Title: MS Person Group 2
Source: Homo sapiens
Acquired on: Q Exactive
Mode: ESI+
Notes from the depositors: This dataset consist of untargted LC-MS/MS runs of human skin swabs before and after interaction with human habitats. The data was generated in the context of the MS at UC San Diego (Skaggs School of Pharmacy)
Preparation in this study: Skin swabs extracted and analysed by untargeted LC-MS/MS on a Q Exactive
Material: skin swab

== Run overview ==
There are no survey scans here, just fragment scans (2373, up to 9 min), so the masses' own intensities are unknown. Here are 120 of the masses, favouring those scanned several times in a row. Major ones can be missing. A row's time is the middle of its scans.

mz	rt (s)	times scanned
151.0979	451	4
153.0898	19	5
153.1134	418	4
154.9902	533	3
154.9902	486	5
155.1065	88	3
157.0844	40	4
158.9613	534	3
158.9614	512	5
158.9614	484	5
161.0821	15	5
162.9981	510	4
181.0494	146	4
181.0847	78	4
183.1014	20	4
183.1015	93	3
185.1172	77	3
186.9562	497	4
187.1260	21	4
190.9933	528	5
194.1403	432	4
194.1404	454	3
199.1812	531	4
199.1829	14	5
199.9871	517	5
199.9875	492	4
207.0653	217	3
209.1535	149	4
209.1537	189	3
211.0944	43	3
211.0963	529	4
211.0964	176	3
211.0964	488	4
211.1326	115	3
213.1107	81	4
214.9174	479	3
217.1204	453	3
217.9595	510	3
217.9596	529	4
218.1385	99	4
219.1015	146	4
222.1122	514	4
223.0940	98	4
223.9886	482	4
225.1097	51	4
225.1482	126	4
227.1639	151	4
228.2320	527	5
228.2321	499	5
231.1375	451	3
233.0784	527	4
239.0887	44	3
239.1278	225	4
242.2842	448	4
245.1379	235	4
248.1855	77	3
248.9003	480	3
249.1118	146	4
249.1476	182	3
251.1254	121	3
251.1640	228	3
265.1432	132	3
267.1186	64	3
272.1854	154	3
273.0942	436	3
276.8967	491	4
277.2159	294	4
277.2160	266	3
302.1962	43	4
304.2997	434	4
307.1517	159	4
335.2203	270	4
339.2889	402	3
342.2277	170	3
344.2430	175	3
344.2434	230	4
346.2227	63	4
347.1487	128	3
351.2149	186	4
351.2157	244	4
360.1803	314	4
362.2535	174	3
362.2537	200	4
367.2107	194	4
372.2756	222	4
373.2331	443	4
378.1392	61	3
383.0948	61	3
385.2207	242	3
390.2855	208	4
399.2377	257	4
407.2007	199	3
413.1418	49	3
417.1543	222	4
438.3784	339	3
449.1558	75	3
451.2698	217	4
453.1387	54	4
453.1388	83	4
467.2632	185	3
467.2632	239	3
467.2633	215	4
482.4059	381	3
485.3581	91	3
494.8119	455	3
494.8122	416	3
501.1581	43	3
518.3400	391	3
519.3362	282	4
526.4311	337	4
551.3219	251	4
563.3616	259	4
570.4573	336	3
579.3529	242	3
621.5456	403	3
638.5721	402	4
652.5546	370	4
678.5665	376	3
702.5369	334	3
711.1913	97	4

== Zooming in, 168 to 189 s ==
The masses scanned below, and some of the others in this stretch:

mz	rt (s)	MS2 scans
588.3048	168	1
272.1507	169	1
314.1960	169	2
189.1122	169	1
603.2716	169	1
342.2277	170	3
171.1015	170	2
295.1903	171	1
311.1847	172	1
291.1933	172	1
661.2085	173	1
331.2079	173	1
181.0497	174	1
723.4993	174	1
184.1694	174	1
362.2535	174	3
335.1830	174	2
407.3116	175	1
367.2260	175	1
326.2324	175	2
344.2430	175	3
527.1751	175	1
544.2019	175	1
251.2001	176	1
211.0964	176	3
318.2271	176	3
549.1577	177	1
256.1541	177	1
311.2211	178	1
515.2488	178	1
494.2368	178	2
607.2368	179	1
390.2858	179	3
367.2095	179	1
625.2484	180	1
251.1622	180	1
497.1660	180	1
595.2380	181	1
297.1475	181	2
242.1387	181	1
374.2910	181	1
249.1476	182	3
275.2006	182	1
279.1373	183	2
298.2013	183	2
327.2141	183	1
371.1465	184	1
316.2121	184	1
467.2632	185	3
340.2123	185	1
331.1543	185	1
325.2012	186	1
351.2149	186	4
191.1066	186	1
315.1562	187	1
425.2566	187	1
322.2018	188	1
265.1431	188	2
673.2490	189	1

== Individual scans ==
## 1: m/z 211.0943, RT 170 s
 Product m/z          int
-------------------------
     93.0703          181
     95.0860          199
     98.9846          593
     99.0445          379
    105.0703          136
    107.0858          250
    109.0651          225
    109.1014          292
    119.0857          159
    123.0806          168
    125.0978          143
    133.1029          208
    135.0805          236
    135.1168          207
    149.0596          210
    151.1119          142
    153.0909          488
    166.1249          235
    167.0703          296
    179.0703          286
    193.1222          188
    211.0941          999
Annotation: Ion C9H16NaO4+, likely [M+Na]+ of C9H16O4; structure open. Likely class: Fatty Acyls. Another ion of the same compound would help confirm this.
Peak formulas, by exact mass:
- 93.0703 C7H9+
- 95.0860 C7H11+
- 99.0445 C5H7O2+
- 105.0703 C8H9+
- 107.0858 C8H11+
- 109.0651 C7H9O+
- 109.1014 C8H13+
- 119.0857 C9H11+
- 153.0909 C9H13O2+
- 211.0941 C9H16NaO4+ (precursor)

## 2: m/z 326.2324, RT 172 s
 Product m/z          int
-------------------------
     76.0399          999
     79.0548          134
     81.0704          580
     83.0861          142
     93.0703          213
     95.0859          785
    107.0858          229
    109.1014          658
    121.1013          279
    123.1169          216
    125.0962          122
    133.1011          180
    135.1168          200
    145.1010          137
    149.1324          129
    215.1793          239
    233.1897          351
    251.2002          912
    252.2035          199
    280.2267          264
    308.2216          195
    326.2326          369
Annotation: Ion formula C18H32NO4+; adduct and structure open.
Peak formulas, by exact mass:
- 76.0399 C2H6NO2+
- 79.0548 C6H7+
- 81.0704 C6H9+
- 83.0861 C6H11+
- 93.0703 C7H9+
- 95.0859 C7H11+
- 107.0858 C8H11+
- 109.1014 C8H13+
- 123.1169 C9H15+
- 133.1011 C10H13+
- 135.1168 C10H15+
- 145.1010 C11H13+
- 149.1324 C11H17+
- 215.1793 C16H23+
- 233.1897 C16H25O+ loss of C2H7NO3
- 251.2002 C16H27O2+ loss of C2H5NO2
- 280.2267 C17H30NO2+ loss of CH2O2
- 308.2216 C18H30NO3+ loss of H2O
- 326.2326 C18H32NO4+ (precursor)

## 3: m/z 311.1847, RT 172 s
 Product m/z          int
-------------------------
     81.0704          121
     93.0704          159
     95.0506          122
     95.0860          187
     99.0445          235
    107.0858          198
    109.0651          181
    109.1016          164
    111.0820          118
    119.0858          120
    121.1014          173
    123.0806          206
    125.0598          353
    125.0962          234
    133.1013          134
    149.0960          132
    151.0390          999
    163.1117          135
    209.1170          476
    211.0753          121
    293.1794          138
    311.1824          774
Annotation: Formula candidates: C17H27O5+, score 0.69. If C17H27O5+: peaks explained: 209.1170 C12H17O3+, 163.1117 C11H15O+, 151.0390 C8H7O3+, 149.0960 C10H13O+, 133.1013 C10H13+, 125.0598 C7H9O2+, 119.0858 C9H11+, 109.1016 C8H13+, 109.0651 C7H9O+, 107.0858 C8H11+, 99.0445 C5H7O2+, 95.0860 C7H11+, 93.0704 C7H9+, 81.0704 C6H9+. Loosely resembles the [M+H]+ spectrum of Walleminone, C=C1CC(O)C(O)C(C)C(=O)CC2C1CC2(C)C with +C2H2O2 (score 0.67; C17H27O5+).

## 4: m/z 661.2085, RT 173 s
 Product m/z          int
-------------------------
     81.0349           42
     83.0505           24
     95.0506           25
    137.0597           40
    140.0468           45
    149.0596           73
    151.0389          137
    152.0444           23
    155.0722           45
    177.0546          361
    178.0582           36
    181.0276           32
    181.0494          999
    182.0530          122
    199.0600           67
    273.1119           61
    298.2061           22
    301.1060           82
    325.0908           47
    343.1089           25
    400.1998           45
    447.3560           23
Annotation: Ion C32H37O15+, likely [M+H]+ of C32H36O15; structure open.
Peak formulas, by exact mass:
- 137.0597 C8H9O2+
- 149.0596 C9H9O2+
- 151.0389 C8H7O3+
- 177.0546 C10H9O3+
- 181.0494 C9H9O4+
- 199.0600 C9H11O5+
- 273.1119 C16H17O4+

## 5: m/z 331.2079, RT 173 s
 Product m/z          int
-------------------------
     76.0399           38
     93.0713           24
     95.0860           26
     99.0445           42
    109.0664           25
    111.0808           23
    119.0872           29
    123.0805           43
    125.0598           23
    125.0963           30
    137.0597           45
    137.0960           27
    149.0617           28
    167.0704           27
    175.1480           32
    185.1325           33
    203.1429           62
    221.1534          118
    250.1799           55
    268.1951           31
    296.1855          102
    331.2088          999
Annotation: Low-mass fragments fit 125.0598 C7H9O2+, 111.0808 C7H11O+, 99.0445 C5H7O2+, 95.0860 C7H11+, 76.0399 C2H6NO2+.

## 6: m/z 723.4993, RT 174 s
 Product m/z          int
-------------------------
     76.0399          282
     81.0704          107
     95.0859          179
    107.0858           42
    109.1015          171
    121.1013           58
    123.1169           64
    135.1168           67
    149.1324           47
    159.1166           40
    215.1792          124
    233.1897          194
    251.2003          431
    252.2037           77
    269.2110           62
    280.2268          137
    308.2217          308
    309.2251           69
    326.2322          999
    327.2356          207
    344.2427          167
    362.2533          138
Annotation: Ion formula C36H71N2O12+; adduct and structure open.
Peak formulas, by exact mass:
- 76.0399 C2H6NO2+
- 81.0704 C6H9+
- 95.0859 C7H11+
- 107.0858 C8H11+
- 109.1015 C8H13+
- 123.1169 C9H15+
- 135.1168 C10H15+
- 149.1324 C11H17+
- 159.1166 C12H15+
- 215.1792 C16H23+
- 233.1897 C16H25O+
- 251.2003 C16H27O2+
- 269.2110 C16H29O3+
- 280.2268 C17H30NO2+
- 308.2217 C18H30NO3+
- 326.2322 C18H32NO4+
- 344.2427 C18H34NO5+
- 362.2533 C18H36NO6+
Candidates for C18H35NO6 [2M+H]+, with the chance of each:
- O=C(O)CNC(=O)CCCCCCCC(O)C(O)CCCCCCO (in silico) (0.13)
- not listed (0.87)

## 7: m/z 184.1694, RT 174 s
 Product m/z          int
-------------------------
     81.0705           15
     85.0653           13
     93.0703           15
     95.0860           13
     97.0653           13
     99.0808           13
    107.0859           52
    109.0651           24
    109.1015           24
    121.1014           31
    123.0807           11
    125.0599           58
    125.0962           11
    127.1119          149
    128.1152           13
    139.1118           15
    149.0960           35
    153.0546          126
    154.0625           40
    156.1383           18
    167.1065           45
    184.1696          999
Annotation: Best ion formula, uncertain: C11H22NO+.

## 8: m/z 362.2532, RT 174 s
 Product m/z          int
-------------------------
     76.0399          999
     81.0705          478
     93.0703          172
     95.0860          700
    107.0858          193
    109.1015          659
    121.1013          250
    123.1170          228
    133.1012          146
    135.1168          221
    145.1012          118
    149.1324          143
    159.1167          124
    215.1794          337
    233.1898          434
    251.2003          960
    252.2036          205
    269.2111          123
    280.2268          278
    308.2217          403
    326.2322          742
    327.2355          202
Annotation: Ion C18H36NO6+, likely [M+H]+ of C18H35NO6; structure open. Likely class: Carboxylic acids and derivatives.
Peak formulas, by exact mass:
- 76.0399 C2H6NO2+
- 81.0705 C6H9+
- 93.0703 C7H9+
- 95.0860 C7H11+
- 107.0858 C8H11+
- 109.1015 C8H13+
- 123.1170 C9H15+
- 133.1012 C10H13+
- 135.1168 C10H15+
- 145.1012 C11H13+
- 149.1324 C11H17+
- 159.1167 C12H15+
- 215.1794 C16H23+
- 233.1898 C16H25O+
- 251.2003 C16H27O2+
- 269.2111 C16H29O3+ loss of C2H7NO3
- 280.2268 C17H30NO2+
- 308.2217 C18H30NO3+ loss of 3 H2O
- 326.2322 C18H32NO4+ loss of 2 H2O
Candidates for C18H35NO6 [M+H]+, with the chance of each:
- O=C(O)CNC(=O)CCCCCCCC(O)C(O)CCCCCCO (in silico) (0.16)
- not listed (0.84)

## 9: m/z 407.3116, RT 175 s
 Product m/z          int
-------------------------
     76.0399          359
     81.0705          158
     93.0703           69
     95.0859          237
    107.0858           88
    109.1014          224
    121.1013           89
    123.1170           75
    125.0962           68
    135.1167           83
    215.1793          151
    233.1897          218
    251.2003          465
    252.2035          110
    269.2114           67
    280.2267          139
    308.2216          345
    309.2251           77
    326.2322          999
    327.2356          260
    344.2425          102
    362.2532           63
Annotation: Low-mass fragments fit 135.1167 C10H15+, 123.1170 C9H15+, 109.1014 C8H13+, 107.0858 C8H11+, 95.0859 C7H11+, 93.0703 C7H9+, 81.0705 C6H9+, 76.0399 C2H6NO2+. Formula candidates: C20H43N2O6+, score 0.10.

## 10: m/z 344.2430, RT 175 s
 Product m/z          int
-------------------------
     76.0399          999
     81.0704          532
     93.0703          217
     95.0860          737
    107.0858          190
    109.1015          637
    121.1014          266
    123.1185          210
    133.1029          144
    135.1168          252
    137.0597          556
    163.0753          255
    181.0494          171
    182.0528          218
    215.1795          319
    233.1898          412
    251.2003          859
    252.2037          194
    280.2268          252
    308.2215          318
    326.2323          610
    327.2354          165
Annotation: Appears at about the same time as scan 8, and the two masses fit one molecule, C18H35NO6, as [M+H]+ there and [M+H-H2O]+ here. The ion is then C18H34NO5+.
Peak formulas, by exact mass:
- 76.0399 C2H6NO2+
- 81.0704 C6H9+
- 93.0703 C7H9+
- 95.0860 C7H11+
- 107.0858 C8H11+
- 109.1015 C8H13+
- 135.1168 C10H15+
- 137.0597 C8H9O2+
- 163.0753 C10H11O2+
- 181.0494 C9H9O4+
- 215.1795 C16H23+
- 233.1898 C16H25O+
- 251.2003 C16H27O2+ loss of C2H7NO3
- 280.2268 C17H30NO2+ loss of CH2O2 + H2O
- 308.2215 C18H30NO3+ loss of 2 H2O
- 326.2323 C18H32NO4+ loss of H2O

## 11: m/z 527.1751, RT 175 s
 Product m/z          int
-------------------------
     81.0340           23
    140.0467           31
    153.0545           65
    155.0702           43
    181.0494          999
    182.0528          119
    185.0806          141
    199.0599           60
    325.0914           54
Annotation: Tentatively COc1cc(C(=O)OCC2OC(Oc3cc(OC)c(OC)c(OC)c3)C(O)C(O)C2O)cc(OC)c1O or a related isomer (C24H30O13, [M+H]+). Likely class: Tannins.
Peak formulas, by exact mass:
- 153.0545 C8H9O3+
- 155.0702 C8H11O3+
- 181.0494 C9H9O4+
- 185.0806 C9H13O4+
- 199.0599 C9H11O5+
- 325.0914 C15H17O8+
Candidates for C24H30O13 [M+H]+, with the chance of each:
- COc1cc(C(=O)OCC2OC(Oc3cc(OC)c(OC)c(OC)c3)C(O)C(O)C2O)cc(OC)c1O (0.12)
- COc1cc(OC)c(OC2OC(COC(=O)c3cc(OC)c(O)c(OC)c3)C(O)C(O)C2O)c(OC)c1 (in silico) (0.04)
- not listed (0.84)

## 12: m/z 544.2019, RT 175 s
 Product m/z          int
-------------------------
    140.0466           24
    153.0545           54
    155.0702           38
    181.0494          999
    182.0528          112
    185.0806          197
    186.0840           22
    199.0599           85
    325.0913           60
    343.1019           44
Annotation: Comes out with scan 11, and the two masses fit one molecule, C24H30O13, as [M+H]+ there and [M+NH4]+ here. Tentatively COc1cc(C(=O)OCC2OC(Oc3cc(OC)c(OC)c(OC)c3)C(O)C(O)C2O)cc(OC)c1O or a related isomer (C24H30O13, [M+NH4]+). Likely class: Tannins.
Peak formulas, by exact mass:
- 153.0545 C8H9O3+
- 181.0494 C9H9O4+
- 185.0806 C9H13O4+
- 199.0599 C9H11O5+
- 325.0913 C15H17O8+
- 343.1019 C15H19O9+
Candidates for C24H30O13 [M+NH4]+, with the chance of each:
- COc1cc(C(=O)OCC2OC(Oc3cc(OC)c(OC)c(OC)c3)C(O)C(O)C2O)cc(OC)c1O (0.38)
- not listed (0.62)

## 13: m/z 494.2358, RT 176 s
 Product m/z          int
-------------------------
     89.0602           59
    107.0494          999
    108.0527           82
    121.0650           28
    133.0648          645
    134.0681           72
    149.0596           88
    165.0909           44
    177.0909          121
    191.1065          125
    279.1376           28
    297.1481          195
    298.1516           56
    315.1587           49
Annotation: [M+NH4]+ of 1,7-bis(4-hydroxyphenyl)-5-[(2R,3R,4S,5S,6R)-3,4,5-trihydroxy-6-(hydroxymethyl)oxan-2-yl]oxyheptan-3-one (C25H32O9); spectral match. O=C(CCc1ccc(O)cc1)CC(CCc1ccc(O)cc1)OC1OC(CO)C(O)C(O)C1O Stereochemistry is not determined. (Phenylpropanoids and polyketides / Diarylheptanoids).
Peak formulas, by exact mass:
- 107.0494 C7H7O+
- 121.0650 C8H9O+
- 133.0648 C9H9O+
- 149.0596 C9H9O2+
- 165.0909 C10H13O2+
- 177.0909 C11H13O2+
- 191.1065 C12H15O2+
- 297.1481 C19H21O3+
- 315.1587 C19H23O4+

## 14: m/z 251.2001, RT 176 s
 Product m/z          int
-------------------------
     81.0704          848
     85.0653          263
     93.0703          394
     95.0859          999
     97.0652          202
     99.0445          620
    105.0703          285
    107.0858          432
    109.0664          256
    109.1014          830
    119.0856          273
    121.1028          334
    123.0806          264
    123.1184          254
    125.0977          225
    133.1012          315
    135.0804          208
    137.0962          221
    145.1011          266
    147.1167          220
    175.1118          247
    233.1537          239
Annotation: Formula candidates: C16H27O2+, score 0.65. If C16H27O2+: assigned ions: 147.1167 C11H15+, 137.0962 C9H13O+, 133.1012 C10H13+, 119.0856 C9H11+, 109.1014 C8H13+, 107.0858 C8H11+, 105.0703 C8H9+, 99.0445 C5H7O2+, 97.0652 C6H9O+, 95.0859 C7H11+, 93.0703 C7H9+, 85.0653 C5H9O+, 81.0704 C6H9+.

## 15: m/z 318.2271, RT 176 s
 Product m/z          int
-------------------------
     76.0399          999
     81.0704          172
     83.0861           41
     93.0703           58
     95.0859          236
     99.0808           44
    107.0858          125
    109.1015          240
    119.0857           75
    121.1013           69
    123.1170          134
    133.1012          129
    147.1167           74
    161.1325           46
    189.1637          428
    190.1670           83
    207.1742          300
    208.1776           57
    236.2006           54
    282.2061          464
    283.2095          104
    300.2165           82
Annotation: Ion C16H32NO5+, likely [M+H]+ of C16H31NO5; structure open. Likely class: Carboxylic acids and derivatives.
Peak formulas, by exact mass:
- 76.0399 C2H6NO2+
- 81.0704 C6H9+
- 83.0861 C6H11+
- 93.0703 C7H9+
- 95.0859 C7H11+
- 99.0808 C6H11O+
- 107.0858 C8H11+
- 109.1015 C8H13+
- 119.0857 C9H11+
- 123.1170 C9H15+
- 133.1012 C10H13+
- 147.1167 C11H15+
- 161.1325 C12H17+
- 189.1637 C14H21+
- 207.1742 C14H23O+
- 236.2006 C15H26NO+
- 282.2061 C16H28NO3+ loss of 2 H2O
- 300.2165 C16H30NO4+ loss of H2O

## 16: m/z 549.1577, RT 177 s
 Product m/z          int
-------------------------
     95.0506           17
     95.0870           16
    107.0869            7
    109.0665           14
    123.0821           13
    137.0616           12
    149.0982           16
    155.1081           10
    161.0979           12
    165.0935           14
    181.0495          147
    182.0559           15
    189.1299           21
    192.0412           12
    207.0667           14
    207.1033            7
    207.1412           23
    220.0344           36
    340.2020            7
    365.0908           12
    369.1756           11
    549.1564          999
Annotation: Comes out with scan 11, and together they fit one molecule, C24H30O13, as [M+H]+ there and [M+Na]+ here. So this ion is probably C24H30NaO13+.
Peak formulas, by exact mass:
- 181.0495 C9H9O4+
- 220.0344 C9H9NaO5+•
- 549.1564 C24H30NaO13+ (precursor)

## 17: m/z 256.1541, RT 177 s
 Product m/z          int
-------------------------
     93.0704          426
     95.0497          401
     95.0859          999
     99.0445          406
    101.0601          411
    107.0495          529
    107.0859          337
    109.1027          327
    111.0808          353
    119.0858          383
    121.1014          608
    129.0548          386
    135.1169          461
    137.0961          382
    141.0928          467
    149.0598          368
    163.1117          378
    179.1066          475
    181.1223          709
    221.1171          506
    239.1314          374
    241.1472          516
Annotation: Ion formula C13H22NO4+; adduct and structure open.
Peak formulas, by exact mass:
- 93.0704 C7H9+
- 95.0497 C6H7O+
- 95.0859 C7H11+
- 99.0445 C5H7O2+
- 101.0601 C5H9O2+
- 107.0495 C7H7O+
- 107.0859 C8H11+
- 111.0808 C7H11O+
- 119.0858 C9H11+
- 129.0548 C6H9O3+
- 135.1169 C10H15+
- 137.0961 C9H13O+
- 163.1117 C11H15O+ loss of C2H7NO3
- 179.1066 C11H15O2+ loss of C2H7NO2
- 181.1223 C11H17O2+ loss of C2H5NO2
- 221.1171 C13H17O3+ loss of H2O + NH3

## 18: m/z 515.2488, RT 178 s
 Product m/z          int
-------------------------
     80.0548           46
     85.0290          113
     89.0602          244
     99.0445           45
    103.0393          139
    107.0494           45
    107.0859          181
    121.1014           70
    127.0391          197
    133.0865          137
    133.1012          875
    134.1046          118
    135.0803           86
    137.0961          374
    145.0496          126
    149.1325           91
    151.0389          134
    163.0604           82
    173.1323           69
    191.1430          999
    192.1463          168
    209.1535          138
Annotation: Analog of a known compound (CC1=C(C=CC(C)OC2OC(CO)C(O)C(O)C2OC2OCC(O)(CO)C2O)C(C)(C)CC(=O)C1); mass difference +12.0000, +C. Ion C25H39O11+, neutral C25H38O11. Treat the relationship as a lead only.
Peak formulas, by exact mass:
- 85.0290 C4H5O2+
- 107.0494 C7H7O+
- 107.0859 C8H11+
- 133.1012 C10H13+
- 137.0961 C9H13O+
- 145.0496 C6H9O4+
- 149.1325 C11H17+
- 173.1323 C13H17+
- 191.1430 C13H19O+
- 209.1535 C13H21O2+

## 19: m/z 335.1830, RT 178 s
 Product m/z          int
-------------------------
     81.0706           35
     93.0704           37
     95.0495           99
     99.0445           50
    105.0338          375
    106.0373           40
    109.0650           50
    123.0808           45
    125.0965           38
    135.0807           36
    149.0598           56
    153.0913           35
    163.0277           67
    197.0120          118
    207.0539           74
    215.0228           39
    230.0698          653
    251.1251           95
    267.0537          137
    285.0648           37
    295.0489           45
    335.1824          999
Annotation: Best ion formula, uncertain: C17H28NaO5+. The call may need more than this one scan.

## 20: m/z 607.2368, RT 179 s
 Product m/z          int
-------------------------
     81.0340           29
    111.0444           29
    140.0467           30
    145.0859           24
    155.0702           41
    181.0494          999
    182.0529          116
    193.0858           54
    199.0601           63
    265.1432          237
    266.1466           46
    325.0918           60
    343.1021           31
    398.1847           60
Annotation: Ion C30H39O13+, likely [M+H]+ of C30H38O13; structure open.
Peak formulas, by exact mass:
- 155.0702 C8H11O3+
- 181.0494 C9H9O4+
- 193.0858 C11H13O3+
- 199.0601 C9H11O5+
- 265.1432 C15H21O4+
- 325.0918 C15H17O8+

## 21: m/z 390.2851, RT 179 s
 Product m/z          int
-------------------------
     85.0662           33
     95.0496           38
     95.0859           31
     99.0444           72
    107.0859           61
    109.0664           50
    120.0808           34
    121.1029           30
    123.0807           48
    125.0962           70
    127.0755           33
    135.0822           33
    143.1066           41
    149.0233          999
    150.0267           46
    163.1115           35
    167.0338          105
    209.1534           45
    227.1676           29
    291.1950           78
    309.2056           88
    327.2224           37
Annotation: Low-mass fragments fit 107.0859 C8H11+, 99.0444 C5H7O2+.

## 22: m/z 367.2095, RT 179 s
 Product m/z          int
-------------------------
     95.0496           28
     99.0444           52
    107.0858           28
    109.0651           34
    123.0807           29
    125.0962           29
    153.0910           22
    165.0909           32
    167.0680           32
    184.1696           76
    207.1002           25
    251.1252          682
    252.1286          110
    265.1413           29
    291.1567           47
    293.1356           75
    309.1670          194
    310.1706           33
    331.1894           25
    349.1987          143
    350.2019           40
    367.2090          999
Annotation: Ion formula C18H32NaO6+; adduct and structure open. Another ion of the same compound would help confirm this.
Peak formulas, by exact mass:
- 95.0496 C6H7O+
- 99.0444 C5H7O2+
- 107.0858 C8H11+
- 109.0651 C7H9O+
- 165.0909 C10H13O2+
- 167.0680 C7H12NaO3+
- 251.1252 C12H20NaO4+
- 265.1413 C13H22NaO4+
- 291.1567 C15H24NaO4+ loss of C3H8O2
- 293.1356 C14H22NaO5+ loss of C4H10O
- 309.1670 C15H26NaO5+ loss of C3H6O
- 349.1987 C18H30NaO5+ loss of H2O
- 367.2090 C18H32NaO6+ (precursor)

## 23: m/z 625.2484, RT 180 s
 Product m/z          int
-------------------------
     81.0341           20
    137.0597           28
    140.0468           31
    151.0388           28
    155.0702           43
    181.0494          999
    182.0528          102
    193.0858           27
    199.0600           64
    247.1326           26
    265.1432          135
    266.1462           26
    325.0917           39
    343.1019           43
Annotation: Tentatively COc1cc(C(=O)OCC2OC(OC3CC4(C)COC(C)(C3)C4(O)C=CC(C)=CC(=O)O)C(O)C(O)C2O)cc(OC)c1O or a related isomer (C30H40O14, [M+H]+). Likely class: Tannins.
Peak formulas, by exact mass:
- 155.0702 C8H11O3+
- 181.0494 C9H9O4+
- 199.0600 C9H11O5+
- 265.1432 C15H21O4+
- 343.1019 C15H19O9+

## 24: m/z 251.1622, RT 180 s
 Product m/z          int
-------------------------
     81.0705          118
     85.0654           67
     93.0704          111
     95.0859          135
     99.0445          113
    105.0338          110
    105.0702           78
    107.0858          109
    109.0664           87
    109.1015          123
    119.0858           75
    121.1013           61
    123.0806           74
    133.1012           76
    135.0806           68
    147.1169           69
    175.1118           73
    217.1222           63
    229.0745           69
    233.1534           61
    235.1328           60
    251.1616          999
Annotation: Best ion formula, uncertain: C13H24NaO3+.
Peak formulas, by exact mass:
- 81.0705 C6H9+
- 85.0654 C5H9O+
- 93.0704 C7H9+
- 95.0859 C7H11+
- 99.0445 C5H7O2+
- 105.0702 C8H9+
- 107.0858 C8H11+
- 109.1015 C8H13+
- 119.0858 C9H11+
- 133.1012 C10H13+
- 147.1169 C11H15+
- 251.1616 C13H24NaO3+ (precursor)

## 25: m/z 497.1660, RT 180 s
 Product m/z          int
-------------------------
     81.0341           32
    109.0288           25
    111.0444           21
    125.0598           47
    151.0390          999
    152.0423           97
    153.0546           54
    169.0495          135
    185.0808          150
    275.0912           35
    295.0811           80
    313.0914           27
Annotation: Tentatively COc1cc(C(=O)OCC2OC(Oc3cc(OC)c(OC)c(OC)c3)C(O)C(O)C2O)ccc1O or a related isomer (C23H28O12, [M+H]+). Likely class: Tannins.
Peak formulas, by exact mass:
- 125.0598 C7H9O2+
- 151.0390 C8H7O3+
- 153.0546 C8H9O3+
- 169.0495 C8H9O4+
- 185.0808 C9H13O4+
- 295.0811 C14H15O7+

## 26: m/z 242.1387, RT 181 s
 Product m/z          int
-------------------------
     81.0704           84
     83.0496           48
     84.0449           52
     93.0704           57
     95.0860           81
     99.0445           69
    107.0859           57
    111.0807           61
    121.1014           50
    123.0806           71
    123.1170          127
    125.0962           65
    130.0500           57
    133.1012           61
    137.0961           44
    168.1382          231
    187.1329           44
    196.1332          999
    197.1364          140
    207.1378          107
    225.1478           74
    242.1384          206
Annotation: Ion C12H20NO4+, likely [M+H]+ of C12H19NO4; structure open.
Peak formulas, by exact mass:
- 81.0704 C6H9+
- 83.0496 C5H7O+
- 84.0449 C4H6NO+
- 93.0704 C7H9+
- 95.0860 C7H11+
- 99.0445 C5H7O2+
- 107.0859 C8H11+
- 111.0807 C7H11O+
- 123.1170 C9H15+
- 130.0500 C5H8NO3+
- 133.1012 C10H13+
- 137.0961 C9H13O+
- 168.1382 C10H18NO+ loss of C2H2O3
- 187.1329 C10H19O3+ loss of C2HNO
- 196.1332 C11H18NO2+ loss of CH2O2
- 242.1384 C12H20NO4+ (precursor)
Candidates for C12H19NO4 [M+H]+, with the chance of each:
- CCC(C)(C)C(=O)C(=O)N1CCCC1C(=O)O (0.07)
- CCCCCCC(=O)N1C(=O)CCC1C(=O)O (in silico) (0.04)
- not listed (0.89)

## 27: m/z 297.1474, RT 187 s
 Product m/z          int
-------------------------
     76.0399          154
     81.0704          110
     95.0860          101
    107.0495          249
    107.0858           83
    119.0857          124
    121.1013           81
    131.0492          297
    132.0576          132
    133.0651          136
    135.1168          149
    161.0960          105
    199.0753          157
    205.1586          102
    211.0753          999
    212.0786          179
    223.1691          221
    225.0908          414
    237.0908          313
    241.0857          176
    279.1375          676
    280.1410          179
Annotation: Ion C19H21O3+, likely [M+H]+ of C19H20O3; structure open.
Peak formulas, by exact mass:
- 81.0704 C6H9+
- 95.0860 C7H11+
- 107.0495 C7H7O+
- 107.0858 C8H11+
- 119.0857 C9H11+
- 131.0492 C9H7O+
- 132.0576 C9H8O+•
- 133.0651 C9H9O+
- 135.1168 C10H15+
- 161.0960 C11H13O+
- 199.0753 C13H11O2+ loss of C6H10O
- 211.0753 C14H11O2+ loss of C5H10O
- 225.0908 C15H13O2+ loss of C4H8O
- 237.0908 C16H13O2+ loss of C3H8O
- 241.0857 C15H13O3+ loss of C4H8
- 279.1375 C19H19O2+ loss of H2O
Candidates for C19H20O3 [M+H]+, with the chance of each:
- Acerogenin L, O=C1CCCCc2ccc(cc2)Oc2cc(ccc2O)CC1 (0.06)
- Oc1ccc2cc1Oc1ccc(cc1)CCC(O)CCC=C2 (in silico) (0.04)
- not listed (0.90)

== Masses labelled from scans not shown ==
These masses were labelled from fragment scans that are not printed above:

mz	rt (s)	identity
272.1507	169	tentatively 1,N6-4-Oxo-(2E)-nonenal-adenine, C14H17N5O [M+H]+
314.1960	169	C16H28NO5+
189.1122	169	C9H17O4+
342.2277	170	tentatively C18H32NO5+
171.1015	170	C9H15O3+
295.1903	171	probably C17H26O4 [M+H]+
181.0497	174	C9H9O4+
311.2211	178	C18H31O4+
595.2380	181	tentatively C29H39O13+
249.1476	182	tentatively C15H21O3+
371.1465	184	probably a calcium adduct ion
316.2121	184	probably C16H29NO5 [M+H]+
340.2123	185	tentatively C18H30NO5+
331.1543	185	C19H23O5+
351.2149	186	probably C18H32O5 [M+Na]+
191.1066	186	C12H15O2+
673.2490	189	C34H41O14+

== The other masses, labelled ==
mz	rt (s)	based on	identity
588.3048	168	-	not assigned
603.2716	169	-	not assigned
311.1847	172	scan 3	not assigned
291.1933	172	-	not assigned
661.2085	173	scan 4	probably C32H36O15 [M+H]+
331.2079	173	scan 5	not assigned
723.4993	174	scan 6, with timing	probably [2M+H]+ of the molecule that gives 362.2535 (C18H35NO6)
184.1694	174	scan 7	tentatively C11H22NO+
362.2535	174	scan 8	probably C18H35NO6 [M+H]+
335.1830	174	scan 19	tentatively C17H28NaO5+
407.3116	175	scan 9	not assigned
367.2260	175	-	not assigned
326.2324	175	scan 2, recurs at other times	C18H32NO4+ (perhaps background, or a peak's tail)
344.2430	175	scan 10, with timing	probably [M+H-H2O]+ of the molecule that gives 362.2535 (C18H35NO6)
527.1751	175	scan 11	tentatively COc1cc(C(=O)OCC2OC(Oc3cc(OC)c(OC)c(OC)c3)C(O)C(O)C2O)cc(OC)c1O or an isomer, C24H30O13 [M+H]+
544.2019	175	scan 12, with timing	probably [M+NH4]+ of the molecule that gives 527.1751 (C24H30O13)
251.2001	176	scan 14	not assigned
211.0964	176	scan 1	probably C9H16O4 [M+Na]+
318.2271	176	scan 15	probably C16H31NO5 [M+H]+
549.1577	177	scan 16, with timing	probably [M+Na]+ of the molecule that gives 527.1751 (C24H30O13)
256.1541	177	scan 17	C13H22NO4+
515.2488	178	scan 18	C25H39O11+
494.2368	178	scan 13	putatively 1,7-bis(4-hydroxyphenyl)-5-[(2R,3R,4S,5S,6R)-3,4,5-trihydroxy-6-(hydroxymethyl)oxan-2-yl]oxyheptan-3-one or an isomer, C25H32O9 [M+NH4]+
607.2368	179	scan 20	probably C30H38O13 [M+H]+
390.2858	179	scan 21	not assigned
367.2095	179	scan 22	probably C18H32NaO6+
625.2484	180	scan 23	tentatively COc1cc(C(=O)OCC2OC(OC3CC4(C)COC(C)(C3)C4(O)C=CC(C)=CC(=O)O)C(O)C(O)C2O)cc(OC)c1O or an isomer, C30H40O14 [M+H]+
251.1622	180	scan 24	tentatively C13H24NaO3+
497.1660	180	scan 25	tentatively COc1cc(C(=O)OCC2OC(Oc3cc(OC)c(OC)c(OC)c3)C(O)C(O)C2O)ccc1O or an isomer, C23H28O12 [M+H]+
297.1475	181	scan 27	probably C19H20O3 [M+H]+
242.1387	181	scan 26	probably C12H19NO4 [M+H]+
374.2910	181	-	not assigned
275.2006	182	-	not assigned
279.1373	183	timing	probably [M+H-H2O]+ of the molecule that gives 297.1475 (C19H20O3)
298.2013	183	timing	probably [M+H-H2O]+ of the molecule that gives 316.2121 (C16H29NO5)
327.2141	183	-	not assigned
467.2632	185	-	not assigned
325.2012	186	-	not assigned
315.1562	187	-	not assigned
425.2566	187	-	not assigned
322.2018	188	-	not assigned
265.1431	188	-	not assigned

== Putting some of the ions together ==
- At 174 s, 3 masses probably come from one molecule, C18H35NO6: 362.2535 [M+H]+, 344.2430 [M+H-H2O]+ and 723.4993 [2M+H]+.
- At 175 s, 3 masses probably come from one molecule, tentatively COc1cc(C(=O)OCC2OC(Oc3cc(OC)c(OC)c(OC)c3)C(O)C(O)C2O)cc(OC)c1O or an isomer (C24H30O13): 527.1751 [M+H]+, 549.1577 [M+Na]+ and 544.2019 [M+NH4]+.
- At 181 s, 2 masses probably come from one molecule, C19H20O3: 297.1475 [M+H]+ and 279.1373 [M+H-H2O]+.
- At 184 s, 2 masses probably come from one molecule, C16H29NO5: 316.2121 [M+H]+ and 298.2013 [M+H-H2O]+.